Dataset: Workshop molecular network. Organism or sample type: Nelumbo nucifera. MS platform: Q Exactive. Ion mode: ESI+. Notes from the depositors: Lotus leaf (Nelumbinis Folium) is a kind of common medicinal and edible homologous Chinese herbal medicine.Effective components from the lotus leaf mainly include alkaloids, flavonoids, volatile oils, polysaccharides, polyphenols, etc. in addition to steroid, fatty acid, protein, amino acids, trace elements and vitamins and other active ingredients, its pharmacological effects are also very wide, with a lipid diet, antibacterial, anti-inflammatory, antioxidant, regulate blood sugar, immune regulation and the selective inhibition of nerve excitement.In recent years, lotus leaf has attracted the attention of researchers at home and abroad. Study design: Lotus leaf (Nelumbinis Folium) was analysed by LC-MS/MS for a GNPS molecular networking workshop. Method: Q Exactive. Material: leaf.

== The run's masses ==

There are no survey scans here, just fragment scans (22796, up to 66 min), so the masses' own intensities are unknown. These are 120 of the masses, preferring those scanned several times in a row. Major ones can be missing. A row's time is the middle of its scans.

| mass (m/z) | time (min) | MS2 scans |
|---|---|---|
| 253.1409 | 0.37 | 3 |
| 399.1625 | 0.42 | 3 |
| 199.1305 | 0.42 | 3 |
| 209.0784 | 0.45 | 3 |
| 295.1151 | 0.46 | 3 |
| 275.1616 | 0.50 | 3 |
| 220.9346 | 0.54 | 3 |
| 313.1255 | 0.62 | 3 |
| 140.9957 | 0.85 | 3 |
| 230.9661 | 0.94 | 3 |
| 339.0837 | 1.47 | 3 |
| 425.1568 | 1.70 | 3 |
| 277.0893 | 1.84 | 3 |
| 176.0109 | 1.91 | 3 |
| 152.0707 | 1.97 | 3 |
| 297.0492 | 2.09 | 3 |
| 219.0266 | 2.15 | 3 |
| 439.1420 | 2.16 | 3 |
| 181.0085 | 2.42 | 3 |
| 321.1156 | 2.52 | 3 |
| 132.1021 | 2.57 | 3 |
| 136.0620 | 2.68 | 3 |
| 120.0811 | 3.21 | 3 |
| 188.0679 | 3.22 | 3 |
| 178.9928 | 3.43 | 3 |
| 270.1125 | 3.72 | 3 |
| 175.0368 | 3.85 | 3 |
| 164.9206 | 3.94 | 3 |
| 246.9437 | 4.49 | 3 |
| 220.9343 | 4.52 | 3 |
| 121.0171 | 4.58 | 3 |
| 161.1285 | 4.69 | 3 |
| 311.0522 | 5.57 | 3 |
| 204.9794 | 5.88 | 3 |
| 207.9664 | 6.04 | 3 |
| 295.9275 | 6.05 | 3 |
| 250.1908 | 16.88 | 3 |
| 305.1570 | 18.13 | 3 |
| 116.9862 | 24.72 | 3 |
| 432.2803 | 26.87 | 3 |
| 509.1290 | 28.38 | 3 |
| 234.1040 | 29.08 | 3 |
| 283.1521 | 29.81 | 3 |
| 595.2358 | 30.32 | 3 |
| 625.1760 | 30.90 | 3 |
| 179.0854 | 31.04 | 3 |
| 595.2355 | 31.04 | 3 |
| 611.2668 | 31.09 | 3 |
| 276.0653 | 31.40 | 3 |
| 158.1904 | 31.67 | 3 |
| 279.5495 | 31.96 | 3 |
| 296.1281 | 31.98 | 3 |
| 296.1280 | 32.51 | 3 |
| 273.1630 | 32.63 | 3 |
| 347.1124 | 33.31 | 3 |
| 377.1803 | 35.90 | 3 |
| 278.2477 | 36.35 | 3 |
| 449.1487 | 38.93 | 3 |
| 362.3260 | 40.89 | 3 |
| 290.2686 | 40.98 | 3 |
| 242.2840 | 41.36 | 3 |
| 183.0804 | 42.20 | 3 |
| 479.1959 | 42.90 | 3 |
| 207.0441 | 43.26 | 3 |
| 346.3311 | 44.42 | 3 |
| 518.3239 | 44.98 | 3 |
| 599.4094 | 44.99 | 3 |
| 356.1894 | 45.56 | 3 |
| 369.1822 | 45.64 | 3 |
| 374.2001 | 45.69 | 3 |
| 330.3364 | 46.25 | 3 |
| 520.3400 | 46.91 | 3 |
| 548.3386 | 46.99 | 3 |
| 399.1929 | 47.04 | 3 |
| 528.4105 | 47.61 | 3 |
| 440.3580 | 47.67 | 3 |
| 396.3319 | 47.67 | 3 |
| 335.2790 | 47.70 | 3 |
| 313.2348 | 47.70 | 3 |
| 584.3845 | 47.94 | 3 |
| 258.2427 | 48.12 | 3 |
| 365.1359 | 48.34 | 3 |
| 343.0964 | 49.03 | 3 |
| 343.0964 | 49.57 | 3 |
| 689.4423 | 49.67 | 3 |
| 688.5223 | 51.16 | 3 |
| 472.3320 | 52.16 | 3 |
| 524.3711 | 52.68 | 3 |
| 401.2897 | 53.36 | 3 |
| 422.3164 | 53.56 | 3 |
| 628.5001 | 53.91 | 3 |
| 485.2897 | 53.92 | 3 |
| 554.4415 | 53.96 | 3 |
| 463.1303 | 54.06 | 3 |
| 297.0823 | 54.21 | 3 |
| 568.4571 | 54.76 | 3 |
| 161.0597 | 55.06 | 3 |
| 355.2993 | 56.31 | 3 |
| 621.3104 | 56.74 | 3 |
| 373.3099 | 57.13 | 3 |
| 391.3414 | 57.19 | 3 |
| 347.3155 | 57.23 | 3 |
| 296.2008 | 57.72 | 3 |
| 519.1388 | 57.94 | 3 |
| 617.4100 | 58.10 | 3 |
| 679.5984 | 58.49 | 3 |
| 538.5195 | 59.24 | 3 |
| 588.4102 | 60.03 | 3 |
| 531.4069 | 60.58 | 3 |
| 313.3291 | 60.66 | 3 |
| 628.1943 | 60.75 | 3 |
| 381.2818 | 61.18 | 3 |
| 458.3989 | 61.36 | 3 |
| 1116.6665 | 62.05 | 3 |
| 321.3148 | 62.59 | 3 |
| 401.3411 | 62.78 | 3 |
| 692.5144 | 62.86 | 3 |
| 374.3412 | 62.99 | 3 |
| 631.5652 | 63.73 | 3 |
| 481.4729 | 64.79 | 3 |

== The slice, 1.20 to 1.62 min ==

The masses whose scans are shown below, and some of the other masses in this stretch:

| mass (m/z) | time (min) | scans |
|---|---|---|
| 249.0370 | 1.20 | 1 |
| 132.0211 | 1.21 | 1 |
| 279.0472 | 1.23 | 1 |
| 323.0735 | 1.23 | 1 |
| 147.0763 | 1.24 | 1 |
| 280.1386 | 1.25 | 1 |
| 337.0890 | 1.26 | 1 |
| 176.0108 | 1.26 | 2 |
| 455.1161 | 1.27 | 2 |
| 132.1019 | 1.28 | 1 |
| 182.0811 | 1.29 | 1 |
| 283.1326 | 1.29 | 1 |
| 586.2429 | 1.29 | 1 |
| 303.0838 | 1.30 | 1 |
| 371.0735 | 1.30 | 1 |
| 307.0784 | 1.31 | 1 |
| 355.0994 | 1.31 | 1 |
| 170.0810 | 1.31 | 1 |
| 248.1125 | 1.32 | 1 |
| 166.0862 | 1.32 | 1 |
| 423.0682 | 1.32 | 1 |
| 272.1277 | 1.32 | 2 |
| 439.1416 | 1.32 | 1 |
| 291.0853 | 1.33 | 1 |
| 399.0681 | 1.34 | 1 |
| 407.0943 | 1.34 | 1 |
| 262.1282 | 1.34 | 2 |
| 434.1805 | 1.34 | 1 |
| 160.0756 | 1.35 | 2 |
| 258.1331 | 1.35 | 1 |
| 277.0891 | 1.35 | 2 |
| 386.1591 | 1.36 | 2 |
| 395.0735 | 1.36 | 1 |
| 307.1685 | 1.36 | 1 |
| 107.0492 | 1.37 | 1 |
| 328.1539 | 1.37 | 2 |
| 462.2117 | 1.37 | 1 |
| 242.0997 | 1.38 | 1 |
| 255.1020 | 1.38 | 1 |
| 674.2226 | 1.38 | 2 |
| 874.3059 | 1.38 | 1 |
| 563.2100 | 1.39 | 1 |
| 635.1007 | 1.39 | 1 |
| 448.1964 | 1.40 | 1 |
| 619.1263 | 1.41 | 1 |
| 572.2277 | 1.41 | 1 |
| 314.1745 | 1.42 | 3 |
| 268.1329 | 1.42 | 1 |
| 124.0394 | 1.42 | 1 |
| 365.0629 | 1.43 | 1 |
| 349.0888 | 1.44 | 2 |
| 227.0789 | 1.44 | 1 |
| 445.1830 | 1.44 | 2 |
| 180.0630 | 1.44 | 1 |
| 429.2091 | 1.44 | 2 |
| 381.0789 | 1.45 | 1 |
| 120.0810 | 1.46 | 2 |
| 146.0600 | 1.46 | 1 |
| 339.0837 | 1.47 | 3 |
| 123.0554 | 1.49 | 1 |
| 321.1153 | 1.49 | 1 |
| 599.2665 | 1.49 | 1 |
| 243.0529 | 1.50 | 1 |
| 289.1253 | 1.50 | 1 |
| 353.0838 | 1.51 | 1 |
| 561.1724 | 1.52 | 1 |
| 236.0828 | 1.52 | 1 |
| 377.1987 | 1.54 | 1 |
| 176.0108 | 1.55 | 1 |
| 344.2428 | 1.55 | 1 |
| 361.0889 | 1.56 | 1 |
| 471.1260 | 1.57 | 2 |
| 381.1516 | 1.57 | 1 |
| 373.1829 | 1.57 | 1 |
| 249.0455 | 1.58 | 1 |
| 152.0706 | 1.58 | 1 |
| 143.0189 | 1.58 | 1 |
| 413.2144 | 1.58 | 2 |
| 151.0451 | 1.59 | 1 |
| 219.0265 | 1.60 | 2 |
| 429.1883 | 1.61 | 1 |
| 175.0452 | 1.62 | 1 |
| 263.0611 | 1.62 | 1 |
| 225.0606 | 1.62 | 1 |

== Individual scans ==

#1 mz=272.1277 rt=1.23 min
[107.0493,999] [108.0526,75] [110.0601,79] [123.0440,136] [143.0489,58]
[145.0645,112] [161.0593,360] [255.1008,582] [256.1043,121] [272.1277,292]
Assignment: [M+H]+, C16H17NO3, Oc1ccc(CC2NCCc3cc(O)c(O)cc32)cc1, Higenamine [level 2]. Class: Isoquinolines and derivatives.
Peaks: 272.1277: C16H18NO3+ (precursor); 161.0593: C10H9O2+; 145.0645: C10H9O+; 143.0489: C10H7O+; 123.0440: C7H7O2+; 107.0493: C7H7O+ hydroxybenzyl

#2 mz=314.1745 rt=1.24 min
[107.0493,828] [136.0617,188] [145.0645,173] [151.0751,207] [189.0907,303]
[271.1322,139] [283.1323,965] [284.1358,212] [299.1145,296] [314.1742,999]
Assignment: Composition C19H24NO3+; not identified further. Likely class: Isoquinolines and derivatives.
Peaks: 314.1742: C19H24NO3+ (precursor); 283.1323: C18H19O3+; 271.1322: C17H19O3+; 189.0907: C12H13O2+; 151.0751: C9H11O2+; 145.0645: C10H9O+; 107.0493: C7H7O+

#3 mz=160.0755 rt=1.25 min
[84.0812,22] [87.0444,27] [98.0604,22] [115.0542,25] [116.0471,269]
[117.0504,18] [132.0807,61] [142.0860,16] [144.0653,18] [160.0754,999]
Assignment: Composition C10H10NO+; not identified further.

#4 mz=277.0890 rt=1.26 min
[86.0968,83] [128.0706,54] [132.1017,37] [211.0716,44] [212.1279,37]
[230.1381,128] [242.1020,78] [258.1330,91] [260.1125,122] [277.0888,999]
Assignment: Low-mass fragments fit 128.0706 C6H10NO2+. No formula scored well. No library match.

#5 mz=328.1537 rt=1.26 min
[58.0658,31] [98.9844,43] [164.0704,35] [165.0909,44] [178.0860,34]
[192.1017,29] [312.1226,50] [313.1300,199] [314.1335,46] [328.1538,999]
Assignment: Likely formula C19H21NO4 ([M+H]+, ion C19H22NO4+).

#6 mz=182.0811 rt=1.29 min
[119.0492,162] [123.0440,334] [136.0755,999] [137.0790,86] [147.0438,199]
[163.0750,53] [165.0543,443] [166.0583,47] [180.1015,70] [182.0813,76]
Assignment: Tyrosine, C9H11NO3, [M+H]+, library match (level 2). SMILES NC(Cc1ccc(O)cc1)C(=O)O. Belongs to Organic acids and derivatives > Carboxylic acids and derivatives.
Peaks: 182.0813: C9H12NO3+ (precursor); 165.0543: C9H9O3+; 147.0438: C9H7O2+; 136.0755: C8H10NO+; 123.0440: C7H7O2+; 119.0492: C8H7O+

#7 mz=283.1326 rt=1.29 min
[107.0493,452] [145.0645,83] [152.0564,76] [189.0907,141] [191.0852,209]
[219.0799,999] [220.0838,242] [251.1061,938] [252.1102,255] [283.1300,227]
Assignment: Composition C18H19O3+; not identified further. May be an in-source fragment.
Peaks: 283.1300: C18H19O3+ (precursor); 251.1061: C17H15O2+; 219.0799: C16H11O+; 191.0852: C15H11+; 189.0907: C12H13O2+; 145.0645: C10H9O+; 107.0493: C7H7O+

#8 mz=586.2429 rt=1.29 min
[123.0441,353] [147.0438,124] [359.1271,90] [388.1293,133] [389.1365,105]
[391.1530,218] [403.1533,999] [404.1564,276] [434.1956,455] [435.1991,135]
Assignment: Likely formula C34H35NO8 ([M+H]+, ion C34H36NO8+).
Peaks: 434.1956: C26H28NO5+; 403.1533: C25H23O5+; 359.1271: C23H19O4+; 147.0438: C9H7O2+; 123.0441: C7H7O2+

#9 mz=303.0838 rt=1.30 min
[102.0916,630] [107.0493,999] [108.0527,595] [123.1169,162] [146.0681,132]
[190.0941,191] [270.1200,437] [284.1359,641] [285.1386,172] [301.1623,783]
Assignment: Low-mass fragments fit 107.0493 C7H7O+, 102.0916 C5H12NO+. No formula scored well. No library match.

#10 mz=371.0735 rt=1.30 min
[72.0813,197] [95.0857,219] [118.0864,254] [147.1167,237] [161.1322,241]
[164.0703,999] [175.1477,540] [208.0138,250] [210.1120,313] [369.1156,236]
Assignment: Low-mass fragments fit 161.1322 C12H17+, 147.1167 C11H15+, 118.0864 C5H12NO2+, 95.0857 C7H11+, 72.0813 C4H10N+. No formula scored well. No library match.

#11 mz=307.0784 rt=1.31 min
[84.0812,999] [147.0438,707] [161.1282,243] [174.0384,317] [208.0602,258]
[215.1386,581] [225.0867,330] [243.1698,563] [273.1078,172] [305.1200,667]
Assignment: Low-mass fragments fit 84.0812 C5H10N+. Commonly read as 84.0812 (lysine or pipecolate immonium), though other structures fit. No formula scored well. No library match.

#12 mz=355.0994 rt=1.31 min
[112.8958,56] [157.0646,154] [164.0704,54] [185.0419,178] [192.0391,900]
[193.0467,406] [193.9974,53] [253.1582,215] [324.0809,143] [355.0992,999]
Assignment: [M+Na]+ of C14H20O9; a weak lead is Leonuriside A, COc1cc(O)cc(OC)c1OC1OC(CO)C(O)C(O)C1O or something close to it. Likely class: Organooxygen compounds.
Possible structures for C14H20O9 [M+Na]+ (probability): Leonuriside A, COc1cc(O)cc(OC)c1OC1OC(CO)C(O)C(O)C1O, p=0.31; Koaburaside, COc1cc(OC2OC(CO)C(O)C(O)C2O)cc(OC)c1O, p=0.16; something else, p=0.53
Peaks: 355.0992: C14H20NaO9+ (precursor); 324.0809: C13H17NaO8+•; 193.0467: C8H10NaO4+; 192.0391: C8H9NaO4+•; 185.0419: C6H10NaO5+; 157.0646: C11H9O+

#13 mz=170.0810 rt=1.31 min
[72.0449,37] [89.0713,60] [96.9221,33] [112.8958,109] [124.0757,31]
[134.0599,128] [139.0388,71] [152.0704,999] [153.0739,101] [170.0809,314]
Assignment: Composition C8H12NO3+; not identified further.
Peaks: 170.0809: C8H12NO3+ (precursor); 152.0704: C8H10NO2+; 139.0388: C7H7O3+; 134.0599: C8H8NO+

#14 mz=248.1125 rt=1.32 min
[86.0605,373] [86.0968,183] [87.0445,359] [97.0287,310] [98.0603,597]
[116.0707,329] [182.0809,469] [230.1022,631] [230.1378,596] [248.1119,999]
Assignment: Composition C10H18NO6+; not identified further. Likely class: Carboxylic acids and derivatives.
Peaks: 248.1119: C10H18NO6+ (precursor); 230.1022: C10H16NO5+; 182.0809: C9H12NO3+; 116.0707: C5H10NO2+; 98.0603: C5H8NO+; 97.0287: C5H5O2+; 87.0445: C4H7O2+; 86.0968: C5H12N+; 86.0605: C4H8NO+

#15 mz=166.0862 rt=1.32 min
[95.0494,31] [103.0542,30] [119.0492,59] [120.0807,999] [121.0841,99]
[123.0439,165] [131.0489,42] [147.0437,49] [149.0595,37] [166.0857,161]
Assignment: Composition C9H12NO2+; not identified further. Likely class: Carboxylic acids and derivatives.
Peaks: 166.0857: C9H12NO2+ (precursor); 131.0489: C9H7O+; 123.0439: C7H7O2+; 120.0807: C8H10N+; 119.0492: C8H7O+

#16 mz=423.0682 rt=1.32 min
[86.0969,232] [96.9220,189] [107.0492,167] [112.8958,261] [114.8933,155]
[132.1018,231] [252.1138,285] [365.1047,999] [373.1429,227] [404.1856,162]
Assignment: Low-mass fragments fit 132.1018 C6H14NO2+, 107.0492 C7H7O+, 86.0969 C5H12N+. Commonly read as 86.0969 (leucine or isoleucine immonium), though other structures fit. No formula scored well. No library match.

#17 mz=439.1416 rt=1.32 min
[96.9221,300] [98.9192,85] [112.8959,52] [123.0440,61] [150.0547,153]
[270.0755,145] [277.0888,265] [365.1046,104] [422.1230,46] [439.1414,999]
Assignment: Likely formula C15H28O13 ([M+Na]+, ion C15H28NaO13+).

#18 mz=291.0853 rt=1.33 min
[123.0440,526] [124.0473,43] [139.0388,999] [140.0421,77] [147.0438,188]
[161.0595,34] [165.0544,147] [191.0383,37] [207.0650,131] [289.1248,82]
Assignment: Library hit: epicatechin; C15H14O6; [M+H]+; Oc1cc(O)c2c(c1)OC(c1ccc(O)c(O)c1)C(O)C2. Ambiguous: 3`,4,4`,5,7-Pentahydroxyflavan (Oc1cc(O)c2c(c1)OC(c1ccc(O)c(O)c1)CC2O) fits too. Belongs to Phenylpropanoids and polyketides > Flavonoids.
Peaks: 207.0650: C11H11O4+; 165.0544: C9H9O3+; 161.0595: C10H9O2+; 147.0438: C9H7O2+; 139.0388: C7H7O3+; 123.0440: C7H7O2+

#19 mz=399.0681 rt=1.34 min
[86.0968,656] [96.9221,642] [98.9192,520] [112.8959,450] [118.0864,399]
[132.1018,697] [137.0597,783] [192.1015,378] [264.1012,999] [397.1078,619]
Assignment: Low-mass fragments fit 132.1018 C6H14NO2+, 118.0864 C5H12NO2+, 86.0968 C5H12N+. Commonly read as 86.0968 (leucine or isoleucine immonium), though other structures fit. No formula scored well. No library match.

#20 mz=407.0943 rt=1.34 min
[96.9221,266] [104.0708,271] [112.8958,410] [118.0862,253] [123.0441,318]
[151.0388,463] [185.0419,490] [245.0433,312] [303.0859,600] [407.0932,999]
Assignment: Low-mass fragments fit 151.0388 C8H7O3+, 123.0441 C7H7O2+, 118.0862 C5H12NO2+, 104.0708 C4H10NO2+. No formula scored well. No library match.

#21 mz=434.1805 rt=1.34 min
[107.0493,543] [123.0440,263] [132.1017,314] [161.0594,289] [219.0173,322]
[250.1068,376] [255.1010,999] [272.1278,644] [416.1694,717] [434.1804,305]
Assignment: Likely formula C22H27NO8 ([M+H]+, ion C22H28NO8+).
Possible structures for C22H27NO8 [M+H]+ (probability): OCC1OC(Oc2ccc(CC3NCCc4cc(O)c(O)cc43)cc2)C(O)C(O)C1O, p=0.31; OCC1OC(Oc2c(O)ccc3c2C(Cc2ccc(O)cc2)NCC3)C(O)C(O)C1O, p=0.04; OCC1OC(Oc2cc3c(cc2O)CCNC3Cc2ccc(O)cc2)C(O)C(O)C1O (in silico), p=0.03; something else, p=0.62
Peaks: 434.1804: C22H28NO8+ (precursor); 272.1278: C16H18NO3+; 255.1010: C16H15O3+; 250.1068: C13H16NO4+; 161.0594: C10H9O2+; 132.1017: C6H14NO2+; 123.0440: C7H7O2+; 107.0493: C7H7O+

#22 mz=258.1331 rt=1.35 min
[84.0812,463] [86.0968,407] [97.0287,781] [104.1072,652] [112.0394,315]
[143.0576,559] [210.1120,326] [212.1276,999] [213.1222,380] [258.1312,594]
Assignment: Precursor loses CH2O2 to 212.1276. Low-mass fragments fit 112.0394 C5H6NO2+, 104.1072 C5H14NO+, 97.0287 C5H5O2+, 86.0968 C5H12N+, 84.0812 C5H10N+. Commonly read as 104.1072 (choline), 86.0968 (leucine or isoleucine immonium), 84.0812 (lysine or pipecolate immonium), though other structures fit. No formula scored well. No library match.

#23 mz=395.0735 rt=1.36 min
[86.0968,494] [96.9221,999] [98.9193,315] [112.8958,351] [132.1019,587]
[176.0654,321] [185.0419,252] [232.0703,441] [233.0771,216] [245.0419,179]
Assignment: Low-mass fragments fit 132.1019 C6H14NO2+, 86.0968 C5H12N+. Commonly read as 86.0968 (leucine or isoleucine immonium), though other structures fit. No formula scored well. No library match.

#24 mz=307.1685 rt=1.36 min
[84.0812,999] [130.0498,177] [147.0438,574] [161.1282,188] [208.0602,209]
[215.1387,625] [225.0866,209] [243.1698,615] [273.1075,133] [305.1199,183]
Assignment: Ion formula probably C13H27N2O4S+.
Peaks: 243.1698: C12H23N2O3+; 215.1387: C10H19N2O3+; 161.1282: C7H17N2O2+; 147.0438: C9H7O2+; 130.0498: C5H8NO3+; 84.0812: C5H10N+

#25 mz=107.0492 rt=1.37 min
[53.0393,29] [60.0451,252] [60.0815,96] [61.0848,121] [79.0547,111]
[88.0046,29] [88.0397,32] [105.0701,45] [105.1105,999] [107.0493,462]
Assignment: Ion formula probably C7H7O+. May be an in-source fragment. Some main peaks are unassigned, so the spectrum may be mixed.

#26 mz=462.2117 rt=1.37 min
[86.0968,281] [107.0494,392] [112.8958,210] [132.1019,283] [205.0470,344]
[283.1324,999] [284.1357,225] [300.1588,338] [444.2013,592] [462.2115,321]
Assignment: Ion formula probably C24H32NO8+.
Peaks: 462.2115: C24H32NO8+ (precursor); 444.2013: C24H30NO7+; 300.1588: C18H22NO3+; 283.1324: C18H19O3+; 132.1019: C6H14NO2+; 107.0494: C7H7O+; 86.0968: C5H12N+

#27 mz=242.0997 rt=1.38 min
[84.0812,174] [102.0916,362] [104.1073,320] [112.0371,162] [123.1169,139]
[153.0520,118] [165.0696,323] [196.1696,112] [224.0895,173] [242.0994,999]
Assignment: Ion formula probably C9H17NNaO5+.
Possible structures for C9H17NO5 [M+Na]+ (probability): pantothenic acid, CC(C)(CO)C(O)C(=O)NCCC(=O)O, p=0.25; something else, p=0.75
Peaks: 242.0994: C9H17NNaO5+ (precursor); 224.0895: C9H15NNaO4+; 153.0520: C6H10NaO3+; 112.0371: C3H7NNaO2+; 104.1073: C5H14NO+; 102.0916: C5H12NO+; 84.0812: C5H10N+

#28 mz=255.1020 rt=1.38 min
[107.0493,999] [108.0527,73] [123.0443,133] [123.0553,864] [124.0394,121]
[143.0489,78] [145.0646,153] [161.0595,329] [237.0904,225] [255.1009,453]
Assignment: Composition C16H15O3+; not identified further. May be an in-source fragment.
Peaks: 255.1009: C16H15O3+ (precursor); 237.0904: C16H13O2+; 161.0595: C10H9O2+; 145.0646: C10H9O+; 143.0489: C10H7O+; 123.0443: C7H7O2+; 107.0493: C7H7O+

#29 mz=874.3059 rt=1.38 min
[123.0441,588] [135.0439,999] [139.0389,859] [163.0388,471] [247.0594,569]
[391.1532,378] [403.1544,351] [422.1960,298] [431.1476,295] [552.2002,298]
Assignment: Low-mass fragments fit 139.0389 C7H7O3+, 123.0441 C7H7O2+. No formula scored well. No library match.

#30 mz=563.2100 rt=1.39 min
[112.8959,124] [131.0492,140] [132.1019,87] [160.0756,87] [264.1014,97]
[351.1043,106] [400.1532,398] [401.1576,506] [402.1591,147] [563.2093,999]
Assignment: Precursor loses C6H10O5 to 401.1576. Low-mass fragments fit 132.1019 C6H14NO2+. No formula scored well. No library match.

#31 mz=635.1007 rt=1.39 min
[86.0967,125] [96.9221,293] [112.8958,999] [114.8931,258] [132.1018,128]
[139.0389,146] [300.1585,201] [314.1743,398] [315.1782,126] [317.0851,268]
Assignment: Low-mass fragments fit 139.0389 C7H7O3+, 132.1018 C6H14NO2+, 86.0967 C5H12N+. No formula scored well. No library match.

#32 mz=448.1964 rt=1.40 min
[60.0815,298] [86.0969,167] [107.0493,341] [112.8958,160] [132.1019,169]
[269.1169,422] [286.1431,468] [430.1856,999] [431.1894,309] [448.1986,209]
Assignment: Likely formula C23H29NO8 ([M+H]+, ion C23H30NO8+).
Possible structures for C23H29NO8 [M+H]+ (probability): COc1cc2c(cc1O)C(Cc1ccc(OC3OC(CO)C(O)C(O)C3O)cc1)NCC2, p=0.13; COc1cc2c(cc1O)CCN(CC1(O)OCC(O)C(O)C1O)C2Cc1ccc(O)cc1 (in silico), p=0.05; something else, p=0.82
Peaks: 448.1986: C23H30NO8+ (precursor); 430.1856: C23H28NO7+; 286.1431: C17H20NO3+; 269.1169: C17H17O3+; 132.1019: C6H14NO2+; 107.0493: C7H7O+; 86.0969: C5H12N+; 60.0815: C3H10N+

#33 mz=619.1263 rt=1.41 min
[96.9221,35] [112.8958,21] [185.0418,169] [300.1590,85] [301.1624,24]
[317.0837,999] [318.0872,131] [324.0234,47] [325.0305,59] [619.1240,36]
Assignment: [M+Na]+ of C26H28O16; a weak lead is Quercetin 3-sambubioside, O=c1c(OC2OC(CO)C(O)C(O)C2OC2OCC(O)C(O)C2O)c(-c2ccc(O)c(O)c2)oc2cc(O)cc(O)c12 or something close to it. Likely class: Flavonoids.
Possible structures for C26H28O16 [M+Na]+ (probability): Quercetin 3-sambubioside, O=c1c(OC2OC(CO)C(O)C(O)C2OC2OCC(O)C(O)C2O)c(-c2ccc(O)c(O)c2)oc2cc(O)cc(O)c12, p=0.29; Quercetin-3-O-vicianoside, O=c1c(OC2OC(COC3OCC(O)C(O)C3O)C(O)C(O)C2O)c(-c2ccc(O)c(O)c2)oc2cc(O)cc(O)c12, p=0.05; something else, p=0.66
Peaks: 619.1240: C26H28NaO16+ (precursor); 317.0837: C11H18NaO9+; 185.0418: C6H10NaO5+

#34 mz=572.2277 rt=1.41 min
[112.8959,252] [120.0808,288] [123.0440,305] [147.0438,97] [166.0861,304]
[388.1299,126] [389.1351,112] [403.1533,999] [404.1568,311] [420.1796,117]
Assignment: Low-mass fragments fit 123.0440 C7H7O2+, 120.0808 C8H10N+. Commonly read as 120.0808 (phenylalanine immonium), though other structures fit. Tentative formulas, best first: C25H38N3O10S+, score 0.11. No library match.

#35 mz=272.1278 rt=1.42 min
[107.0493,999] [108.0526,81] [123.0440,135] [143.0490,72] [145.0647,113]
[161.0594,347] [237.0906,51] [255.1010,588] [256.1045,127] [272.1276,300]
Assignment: Putatively Higenamine (C16H17NO3, [M+H]+): Oc1ccc(CC2NCCc3cc(O)c(O)cc32)cc1.
Peaks: 272.1276: C16H18NO3+ (precursor); 255.1010: C16H15O3+; 237.0906: C16H13O2+; 161.0594: C10H9O2+; 145.0647: C10H9O+; 143.0490: C10H7O+; 123.0440: C7H7O2+; 107.0493: C7H7O+ hydroxybenzyl

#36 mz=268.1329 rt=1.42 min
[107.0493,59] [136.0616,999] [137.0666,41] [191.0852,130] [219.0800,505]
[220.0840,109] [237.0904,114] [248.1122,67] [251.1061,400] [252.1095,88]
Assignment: Composition C17H18NO2+; not identified further.
Peaks: 251.1061: C17H15O2+; 237.0904: C16H13O2+; 219.0800: C16H11O+; 191.0852: C15H11+; 107.0493: C7H7O+

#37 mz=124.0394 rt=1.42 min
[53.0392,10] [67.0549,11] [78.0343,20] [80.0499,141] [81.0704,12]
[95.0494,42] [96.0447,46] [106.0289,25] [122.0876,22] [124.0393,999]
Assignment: Likely nicotinic acid, O=C(O)c1cccnc1 (C6H5NO2, [M+H]+). Likely class: Pyridines and derivatives.
Possible structures for C6H5NO2 [M+H]+ (probability): nicotinic acid, O=C(O)c1cccnc1, p=0.88; something else, p=0.12
Peaks: 124.0393: C6H6NO2+ (precursor); 106.0289: C6H4NO+; 96.0447: C5H6NO+; 80.0499: C5H6N+; 78.0343: C5H4N+; 53.0392: C4H5+

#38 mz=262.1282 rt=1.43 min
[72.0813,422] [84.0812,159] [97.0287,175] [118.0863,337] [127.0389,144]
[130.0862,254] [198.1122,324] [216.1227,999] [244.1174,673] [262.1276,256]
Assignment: Composition C11H20NO6+; not identified further.
Possible structures for C11H21NO7 [M+H-H2O]+ (probability): N-(1-Deoxy-1-fructosyl)valine, CC(C)C(NCC1(O)OC(CO)C(O)C1O)C(=O)O, p=0.15; CC(C)C(NCC(=O)C(O)C(O)C(O)CO)C(=O)O, p=0.10; N-(1-deoxy-fructopyranos-1-yl)-valine betaine, CC(C)C(NCC1(O)OCC(O)C(O)C1O)C(=O)O, p=0.04; something else, p=0.71
Peaks: 262.1276: C11H20NO6+ (precursor); 244.1174: C11H18NO5+; 216.1227: C10H18NO4+; 198.1122: C10H16NO3+; 130.0862: C6H12NO2+; 127.0389: C6H7O3+; 118.0863: C5H12NO2+; 97.0287: C5H5O2+; 84.0812: C5H10N+; 72.0813: C4H10N+

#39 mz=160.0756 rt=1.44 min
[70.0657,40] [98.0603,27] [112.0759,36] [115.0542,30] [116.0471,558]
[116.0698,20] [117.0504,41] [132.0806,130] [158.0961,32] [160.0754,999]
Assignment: Composition C10H10NO+; not identified further.

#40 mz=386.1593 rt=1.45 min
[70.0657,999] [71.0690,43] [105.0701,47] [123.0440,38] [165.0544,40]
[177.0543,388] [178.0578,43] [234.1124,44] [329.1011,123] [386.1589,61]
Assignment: Level 4: C21H24NO6+.
Peaks: 386.1589: C21H24NO6+ (precursor); 234.1124: C13H16NO3+; 177.0543: C10H9O3+; 165.0544: C9H9O3+; 105.0701: C8H9+; 70.0657: C4H8N+

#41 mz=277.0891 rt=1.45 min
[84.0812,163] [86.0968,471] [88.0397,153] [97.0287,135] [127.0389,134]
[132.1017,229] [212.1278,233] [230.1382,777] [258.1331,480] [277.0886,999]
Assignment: Low-mass fragments fit 127.0389 C6H7O3+, 97.0287 C5H5O2+, 86.0968 C5H12N+. Commonly read as 86.0968 (leucine or isoleucine immonium), though other structures fit. No formula scored well. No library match.

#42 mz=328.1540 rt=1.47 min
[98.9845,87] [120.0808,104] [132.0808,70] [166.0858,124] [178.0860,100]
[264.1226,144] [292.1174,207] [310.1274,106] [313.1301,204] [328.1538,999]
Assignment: Ion formula probably C19H22NO4+.
Peaks: 328.1538: C19H22NO4+ (precursor); 264.1226: C14H18NO4+; 178.0860: C10H12NO2+; 166.0858: C9H12NO2+; 132.0808: C9H10N+; 120.0808: C8H10N+

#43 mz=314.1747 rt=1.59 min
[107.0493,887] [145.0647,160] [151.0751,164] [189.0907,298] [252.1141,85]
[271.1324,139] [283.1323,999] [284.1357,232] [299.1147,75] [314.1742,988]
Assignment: C19H23NO3, [M+H]+: Armepavine or an isomer (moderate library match). COc1cc2c(cc1OC)C(Cc1ccc(O)cc1)N(C)CC2.
Peaks: 314.1742: C19H24NO3+ (precursor); 283.1323: C18H19O3+; 271.1324: C17H19O3+; 189.0907: C12H13O2+; 151.0751: C9H11O2+; 145.0647: C10H9O+; 107.0493: C7H7O+

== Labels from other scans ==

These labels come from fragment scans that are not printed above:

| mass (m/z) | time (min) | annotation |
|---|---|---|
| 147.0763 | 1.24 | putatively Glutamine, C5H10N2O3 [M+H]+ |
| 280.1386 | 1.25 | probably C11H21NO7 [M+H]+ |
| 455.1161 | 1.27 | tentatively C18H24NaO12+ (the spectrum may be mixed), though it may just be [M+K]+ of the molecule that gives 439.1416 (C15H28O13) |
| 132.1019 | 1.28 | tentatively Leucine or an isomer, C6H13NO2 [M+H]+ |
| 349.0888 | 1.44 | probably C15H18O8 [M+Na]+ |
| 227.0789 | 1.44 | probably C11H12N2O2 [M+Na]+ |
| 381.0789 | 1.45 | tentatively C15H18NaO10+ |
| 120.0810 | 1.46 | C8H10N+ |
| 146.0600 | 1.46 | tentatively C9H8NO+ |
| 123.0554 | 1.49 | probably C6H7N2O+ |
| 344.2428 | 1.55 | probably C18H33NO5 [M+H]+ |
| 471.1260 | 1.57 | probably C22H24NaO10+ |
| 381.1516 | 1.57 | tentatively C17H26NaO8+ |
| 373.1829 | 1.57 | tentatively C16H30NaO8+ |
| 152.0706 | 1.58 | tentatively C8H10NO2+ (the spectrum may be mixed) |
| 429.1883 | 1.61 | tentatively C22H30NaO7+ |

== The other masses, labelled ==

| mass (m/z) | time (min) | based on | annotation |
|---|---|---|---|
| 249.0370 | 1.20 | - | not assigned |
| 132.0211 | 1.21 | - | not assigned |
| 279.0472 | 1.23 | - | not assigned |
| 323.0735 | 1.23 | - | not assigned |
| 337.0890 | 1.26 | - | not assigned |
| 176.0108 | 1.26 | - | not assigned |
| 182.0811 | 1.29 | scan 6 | putatively Tyrosine, C9H11NO3 [M+H]+ |
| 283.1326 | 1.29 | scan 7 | C18H19O3+ |
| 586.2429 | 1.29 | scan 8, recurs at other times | probably C34H35NO8 [M+H]+ (perhaps background, or a peak's tail) |
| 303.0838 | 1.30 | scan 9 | not assigned |
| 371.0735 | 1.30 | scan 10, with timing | probably [M+K]+ of the molecule that gives 355.0994 (tentatively Leonuriside A or an isomer) |
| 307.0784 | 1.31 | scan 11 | not assigned |
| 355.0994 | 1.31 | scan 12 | tentatively Leonuriside A or an isomer, C14H20O9 [M+Na]+ |
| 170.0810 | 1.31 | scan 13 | C8H12NO3+ |
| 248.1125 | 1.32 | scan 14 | C10H18NO6+ |
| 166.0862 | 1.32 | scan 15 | C9H12NO2+ |
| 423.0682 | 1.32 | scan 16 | not assigned |
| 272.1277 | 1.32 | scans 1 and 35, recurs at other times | putatively Higenamine, C16H17NO3 [M+H]+ (perhaps background, or a peak's tail) |
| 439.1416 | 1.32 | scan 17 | probably C15H28O13 [M+Na]+ |
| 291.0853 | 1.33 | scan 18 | putatively epicatechin or an isomer, C15H14O6 [M+H]+ |
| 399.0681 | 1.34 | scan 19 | not assigned |
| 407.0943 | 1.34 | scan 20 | not assigned |
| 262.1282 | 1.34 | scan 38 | C11H20NO6+ |
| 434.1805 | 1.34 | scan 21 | probably C22H27NO8 [M+H]+ |
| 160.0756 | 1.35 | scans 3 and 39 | probably C10H10NO+ |
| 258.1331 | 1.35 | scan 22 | not assigned |
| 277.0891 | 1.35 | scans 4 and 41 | not assigned |
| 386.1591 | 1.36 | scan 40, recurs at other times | C21H24NO6+ (perhaps background, or a peak's tail) |
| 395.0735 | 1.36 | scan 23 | not assigned |
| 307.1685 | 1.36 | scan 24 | tentatively C13H27N2O4S+ |
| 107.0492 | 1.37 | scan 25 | tentatively C7H7O+ (the spectrum may be mixed) |
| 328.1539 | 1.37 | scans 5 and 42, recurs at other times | probably C19H21NO4 [M+H]+ (perhaps background, or a peak's tail) |
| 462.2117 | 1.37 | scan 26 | tentatively C24H32NO8+ |
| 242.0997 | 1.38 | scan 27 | tentatively C9H17NNaO5+ |
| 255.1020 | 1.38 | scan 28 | probably C16H15O3+ |
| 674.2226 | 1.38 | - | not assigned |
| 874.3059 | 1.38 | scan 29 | not assigned |
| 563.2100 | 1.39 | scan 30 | not assigned |
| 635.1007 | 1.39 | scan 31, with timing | probably [M+K]+ of the molecule that gives 619.1263 (tentatively Quercetin 3-sambubioside or an isomer) |
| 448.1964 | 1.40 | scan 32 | probably C23H29NO8 [M+H]+ |
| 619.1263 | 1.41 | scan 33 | tentatively Quercetin 3-sambubioside or an isomer, C26H28O16 [M+Na]+ |
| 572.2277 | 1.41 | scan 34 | not assigned |
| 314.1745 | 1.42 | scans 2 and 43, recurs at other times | tentatively Armepavine or an isomer, C19H23NO3 [M+H]+ (perhaps background, or a peak's tail) |
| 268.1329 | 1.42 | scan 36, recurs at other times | C17H18NO2+ (perhaps background, or a peak's tail) |
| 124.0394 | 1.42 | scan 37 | likely nicotinic acid, C6H5NO2 [M+H]+ |
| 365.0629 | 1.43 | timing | probably [M+K]+ of the molecule that gives 349.0888 (C15H18O8) |
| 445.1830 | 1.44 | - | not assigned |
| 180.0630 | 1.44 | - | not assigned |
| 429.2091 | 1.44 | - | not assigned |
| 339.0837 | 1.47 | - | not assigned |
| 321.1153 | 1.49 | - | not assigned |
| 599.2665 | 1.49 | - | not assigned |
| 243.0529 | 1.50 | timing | probably [M+K]+ of the molecule that gives 227.0789 (C11H12N2O2) |
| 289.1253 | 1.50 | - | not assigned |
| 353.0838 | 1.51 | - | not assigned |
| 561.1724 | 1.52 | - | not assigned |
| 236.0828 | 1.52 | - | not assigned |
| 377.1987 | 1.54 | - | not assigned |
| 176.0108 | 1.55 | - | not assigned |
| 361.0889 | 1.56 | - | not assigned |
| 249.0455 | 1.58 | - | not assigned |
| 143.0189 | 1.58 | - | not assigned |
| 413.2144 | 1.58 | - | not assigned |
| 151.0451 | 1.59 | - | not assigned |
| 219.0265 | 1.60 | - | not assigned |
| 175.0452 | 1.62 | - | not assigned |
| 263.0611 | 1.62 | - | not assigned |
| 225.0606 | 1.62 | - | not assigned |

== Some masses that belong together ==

- At 1.31 min, 2 masses probably come from one molecule, tentatively Leonuriside A or an isomer (C14H20O9): 355.0994 [M+Na]+ and 371.0735 [M+K]+.
- At 1.41 min, 2 masses probably come from one molecule, tentatively Quercetin 3-sambubioside or an isomer (C26H28O16): 619.1263 [M+Na]+ and 635.1007 [M+K]+.
- At 1.44 min, 2 masses probably come from one molecule, C15H18O8: 349.0888 [M+Na]+ and 365.0629 [M+K]+.
- At 1.44 min, 2 masses probably come from one molecule, C11H12N2O2: 227.0789 [M+Na]+ and 243.0529 [M+K]+.